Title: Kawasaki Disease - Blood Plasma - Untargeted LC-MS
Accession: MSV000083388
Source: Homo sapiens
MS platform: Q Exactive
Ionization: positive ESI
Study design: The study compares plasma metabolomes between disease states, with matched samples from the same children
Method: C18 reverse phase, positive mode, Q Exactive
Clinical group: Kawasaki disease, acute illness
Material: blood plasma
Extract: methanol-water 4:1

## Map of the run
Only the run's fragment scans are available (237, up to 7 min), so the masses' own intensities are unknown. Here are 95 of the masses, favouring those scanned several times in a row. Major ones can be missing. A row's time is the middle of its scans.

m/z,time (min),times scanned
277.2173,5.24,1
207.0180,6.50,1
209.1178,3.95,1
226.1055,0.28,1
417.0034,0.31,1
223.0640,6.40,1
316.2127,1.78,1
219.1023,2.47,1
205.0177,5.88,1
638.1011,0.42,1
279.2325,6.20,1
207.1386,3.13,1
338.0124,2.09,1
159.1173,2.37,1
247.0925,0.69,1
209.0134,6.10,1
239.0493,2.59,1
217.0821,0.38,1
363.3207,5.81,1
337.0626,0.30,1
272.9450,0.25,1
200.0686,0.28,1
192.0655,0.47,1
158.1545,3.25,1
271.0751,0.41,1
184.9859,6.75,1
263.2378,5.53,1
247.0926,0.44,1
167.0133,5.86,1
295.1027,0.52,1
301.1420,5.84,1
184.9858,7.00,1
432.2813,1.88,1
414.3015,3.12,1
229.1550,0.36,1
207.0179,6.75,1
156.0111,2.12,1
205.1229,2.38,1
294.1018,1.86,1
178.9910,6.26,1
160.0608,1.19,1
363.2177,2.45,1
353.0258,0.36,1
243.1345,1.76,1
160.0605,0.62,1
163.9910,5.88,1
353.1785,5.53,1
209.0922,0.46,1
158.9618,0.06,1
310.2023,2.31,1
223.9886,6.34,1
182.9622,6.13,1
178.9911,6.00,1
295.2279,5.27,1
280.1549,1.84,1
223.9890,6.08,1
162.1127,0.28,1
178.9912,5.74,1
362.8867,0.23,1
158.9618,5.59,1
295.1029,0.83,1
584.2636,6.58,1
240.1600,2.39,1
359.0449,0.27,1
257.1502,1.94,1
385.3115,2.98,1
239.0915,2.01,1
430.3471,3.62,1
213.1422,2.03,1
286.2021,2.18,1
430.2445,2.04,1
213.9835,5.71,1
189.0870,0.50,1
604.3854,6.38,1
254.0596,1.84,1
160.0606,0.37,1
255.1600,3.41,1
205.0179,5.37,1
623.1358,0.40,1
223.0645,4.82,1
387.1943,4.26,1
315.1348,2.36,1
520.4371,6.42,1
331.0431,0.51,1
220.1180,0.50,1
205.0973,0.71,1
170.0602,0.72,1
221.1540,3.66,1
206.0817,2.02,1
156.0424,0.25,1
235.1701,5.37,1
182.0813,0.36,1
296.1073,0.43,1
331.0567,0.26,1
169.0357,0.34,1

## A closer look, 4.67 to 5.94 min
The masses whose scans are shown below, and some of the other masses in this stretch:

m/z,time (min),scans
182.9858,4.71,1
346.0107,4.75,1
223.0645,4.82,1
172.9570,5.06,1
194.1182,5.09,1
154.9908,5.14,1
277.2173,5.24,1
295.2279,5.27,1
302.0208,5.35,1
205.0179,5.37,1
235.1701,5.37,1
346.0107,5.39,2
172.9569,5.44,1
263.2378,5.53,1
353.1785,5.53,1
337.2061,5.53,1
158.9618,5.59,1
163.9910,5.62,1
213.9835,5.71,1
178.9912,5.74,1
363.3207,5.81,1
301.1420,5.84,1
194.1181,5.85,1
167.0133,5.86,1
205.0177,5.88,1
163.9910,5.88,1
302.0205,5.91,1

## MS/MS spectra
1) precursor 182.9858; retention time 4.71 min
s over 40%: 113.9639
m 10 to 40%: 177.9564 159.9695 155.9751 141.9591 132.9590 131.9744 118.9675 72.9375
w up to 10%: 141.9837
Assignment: Likely inorganic or metal-containing ion. Confidence 0.80.

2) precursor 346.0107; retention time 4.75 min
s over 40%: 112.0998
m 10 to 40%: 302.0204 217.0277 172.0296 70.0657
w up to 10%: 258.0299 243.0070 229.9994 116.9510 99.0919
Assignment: Mass differences fit CO2 to 302.0204. By mass alone: 99.0919 C5H11N2+, 70.0657 C4H8N+. Often a marker: 70.0657 (proline immonium); isomers are possible. No formula scored well. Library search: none.

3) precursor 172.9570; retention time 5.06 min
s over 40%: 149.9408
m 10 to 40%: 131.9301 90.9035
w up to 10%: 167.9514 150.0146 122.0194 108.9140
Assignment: Likely inorganic or metal-containing ion. Confidence 0.80.

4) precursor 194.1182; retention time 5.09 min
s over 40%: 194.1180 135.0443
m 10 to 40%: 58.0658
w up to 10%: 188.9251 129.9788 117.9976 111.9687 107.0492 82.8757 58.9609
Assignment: Best ion formula, uncertain: C11H16NO2+. This spectrum alone may not be enough to confirm it. Confidence 0.84.
Fragment ions:
- 58.0658 = C3H8N+
- 107.0492 = C7H7O+ loss of C4H9NO
- 135.0443 = C8H7O2+ loss of C3H9N
- 194.1180 = precursor
Structure candidates for C11H16NO2 [M]+, most likely first:
- (4-carboxyphenyl)methyl-trimethylazanium, C[N+](C)(C)Cc1ccc(C(=O)O)cc1: 0.41
- (3-carboxyphenyl)methyl-trimethylazanium, C[N+](C)(C)Cc1cccc(C(=O)O)c1: 0.04
- something else: 0.55

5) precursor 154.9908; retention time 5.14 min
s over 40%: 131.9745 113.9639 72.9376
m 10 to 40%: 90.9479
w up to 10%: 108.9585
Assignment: Likely inorganic or metal-containing ion. Confidence 0.80.

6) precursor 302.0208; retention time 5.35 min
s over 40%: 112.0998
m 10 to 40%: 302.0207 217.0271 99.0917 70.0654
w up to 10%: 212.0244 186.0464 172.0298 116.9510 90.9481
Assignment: By mass alone: 99.0917 C5H11N2+, 70.0654 C4H8N+. Often a marker: 70.0654 (proline immonium); isomers are possible. No formula scored well. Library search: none.

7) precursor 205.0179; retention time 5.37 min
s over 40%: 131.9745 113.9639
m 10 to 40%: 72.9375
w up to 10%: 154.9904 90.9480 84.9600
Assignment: Likely inorganic or metal-containing ion. Confidence 0.80.

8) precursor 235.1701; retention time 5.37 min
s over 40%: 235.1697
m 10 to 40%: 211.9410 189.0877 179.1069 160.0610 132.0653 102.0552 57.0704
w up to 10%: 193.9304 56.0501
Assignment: Ion formula C15H23O2+; adduct and structure open. A better scan would help confirm this.

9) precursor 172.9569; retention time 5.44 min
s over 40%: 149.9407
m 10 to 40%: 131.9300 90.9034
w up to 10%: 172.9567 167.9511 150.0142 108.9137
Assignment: Likely inorganic or metal-containing ion. Confidence 0.80.

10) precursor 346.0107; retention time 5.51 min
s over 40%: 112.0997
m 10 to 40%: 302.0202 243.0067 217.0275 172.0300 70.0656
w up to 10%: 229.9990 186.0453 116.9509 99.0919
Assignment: Mass differences fit CO2 to 302.0202. By mass alone: 99.0919 C5H11N2+, 70.0656 C4H8N+. No formula scored well. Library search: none.

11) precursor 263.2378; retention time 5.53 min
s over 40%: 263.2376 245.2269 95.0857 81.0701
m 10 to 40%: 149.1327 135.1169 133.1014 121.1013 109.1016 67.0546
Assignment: Ion formula C18H31O+; adduct and structure open. Confidence 1.00. Class: Fatty Acyls.
Fragment ions:
- 67.0546 = C5H7+
- 81.0701 = C6H9+
- 95.0857 = C7H11+
- 109.1016 = C8H13+
- 121.1013 = C9H13+
- 133.1014 = C10H13+
- 135.1169 = C10H15+
- 149.1327 = C11H17+
- 245.2269 = C18H29+ loss of H2O
- 263.2376 = precursor

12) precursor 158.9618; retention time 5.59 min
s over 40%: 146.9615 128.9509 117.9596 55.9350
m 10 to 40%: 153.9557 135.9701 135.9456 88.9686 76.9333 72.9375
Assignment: Likely salt cluster ion. Confidence 0.80.

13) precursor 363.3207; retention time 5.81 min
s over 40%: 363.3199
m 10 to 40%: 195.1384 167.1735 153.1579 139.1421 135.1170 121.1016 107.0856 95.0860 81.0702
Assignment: By mass alone: 135.1170 C10H15+, 121.1016 C9H13+, 107.0856 C8H11+, 95.0860 C7H11+, 81.0702 C6H9+. No formula scored well. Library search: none.

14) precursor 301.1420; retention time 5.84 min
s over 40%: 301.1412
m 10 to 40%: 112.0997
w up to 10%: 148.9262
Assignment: Ion formula C16H22NaO4+; adduct and structure open. This ion alone may not settle the call.

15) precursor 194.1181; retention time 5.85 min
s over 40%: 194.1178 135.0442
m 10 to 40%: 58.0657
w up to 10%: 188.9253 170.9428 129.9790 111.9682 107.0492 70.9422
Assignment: [M]+ of C11H16NO2; best candidate, uncertain: (4-carboxyphenyl)methyl-trimethylazanium, C[N+](C)(C)Cc1ccc(C(=O)O)cc1. Confidence 0.58.
Fragment ions:
- 58.0657 = C3H8N+
- 107.0492 = C7H7O+ loss of C4H9NO
- 135.0442 = C8H7O2+ loss of C3H9N
- 194.1178 = precursor
Structure candidates for C11H16NO2 [M]+, most likely first:
- (4-carboxyphenyl)methyl-trimethylazanium, C[N+](C)(C)Cc1ccc(C(=O)O)cc1: 0.58
- (3-carboxyphenyl)methyl-trimethylazanium, C[N+](C)(C)Cc1cccc(C(=O)O)c1: 0.06
- something else: 0.36

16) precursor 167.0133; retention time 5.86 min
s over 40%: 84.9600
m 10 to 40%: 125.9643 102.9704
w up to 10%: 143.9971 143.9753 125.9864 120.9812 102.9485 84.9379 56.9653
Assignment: Likely inorganic or metal-containing ion. Confidence 0.80.

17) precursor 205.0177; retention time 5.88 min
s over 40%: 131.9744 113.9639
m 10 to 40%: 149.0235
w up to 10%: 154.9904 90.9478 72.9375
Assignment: Likely inorganic or metal-containing ion. Confidence 0.80.

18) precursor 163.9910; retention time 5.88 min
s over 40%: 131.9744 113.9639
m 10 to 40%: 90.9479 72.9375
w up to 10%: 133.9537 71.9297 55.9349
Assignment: Likely inorganic or metal-containing ion. Confidence 0.80.

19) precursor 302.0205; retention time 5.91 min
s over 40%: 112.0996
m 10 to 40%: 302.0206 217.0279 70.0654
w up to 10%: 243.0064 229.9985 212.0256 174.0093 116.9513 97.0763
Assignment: By mass alone: 97.0763 C5H9N2+, 70.0654 C4H8N+. Often a marker: 70.0654 (proline immonium); isomers are possible. No formula scored well. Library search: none.

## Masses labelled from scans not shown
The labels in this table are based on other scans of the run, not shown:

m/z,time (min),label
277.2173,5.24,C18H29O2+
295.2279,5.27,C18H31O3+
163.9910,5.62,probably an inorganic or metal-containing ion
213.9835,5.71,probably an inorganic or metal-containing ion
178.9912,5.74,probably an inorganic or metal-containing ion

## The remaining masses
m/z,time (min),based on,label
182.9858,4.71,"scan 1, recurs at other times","probably an inorganic or metal-containing ion (perhaps background, or a peak's tail)"
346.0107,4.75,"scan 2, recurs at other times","unlabelled (perhaps background, or a peak's tail)"
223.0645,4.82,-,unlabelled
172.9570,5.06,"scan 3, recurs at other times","probably an inorganic or metal-containing ion (perhaps background, or a peak's tail)"
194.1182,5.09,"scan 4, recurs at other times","tentatively C11H16NO2+ (perhaps background, or a peak's tail)"
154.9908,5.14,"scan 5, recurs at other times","probably an inorganic or metal-containing ion (perhaps background, or a peak's tail)"
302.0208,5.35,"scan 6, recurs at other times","unlabelled (perhaps background, or a peak's tail)"
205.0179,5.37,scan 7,probably an inorganic or metal-containing ion
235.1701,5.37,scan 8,probably C15H23O2+
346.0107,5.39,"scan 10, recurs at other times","unlabelled (perhaps background, or a peak's tail)"
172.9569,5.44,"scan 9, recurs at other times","probably an inorganic or metal-containing ion (perhaps background, or a peak's tail)"
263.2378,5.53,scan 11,C18H31O+
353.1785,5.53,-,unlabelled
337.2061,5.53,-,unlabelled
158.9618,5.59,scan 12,probably a salt cluster ion
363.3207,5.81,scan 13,unlabelled
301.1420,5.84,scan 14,probably C16H22NaO4+
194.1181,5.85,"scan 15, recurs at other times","tentatively (4-carboxyphenyl)methyl-trimethylazanium, C11H16NO2 [M]+, usually a lab contaminant (perhaps background, or a peak's tail)"
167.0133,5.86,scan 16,probably an inorganic or metal-containing ion
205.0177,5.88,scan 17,probably an inorganic or metal-containing ion
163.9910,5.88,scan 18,probably an inorganic or metal-containing ion
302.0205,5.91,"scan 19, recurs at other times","unlabelled (perhaps background, or a peak's tail)"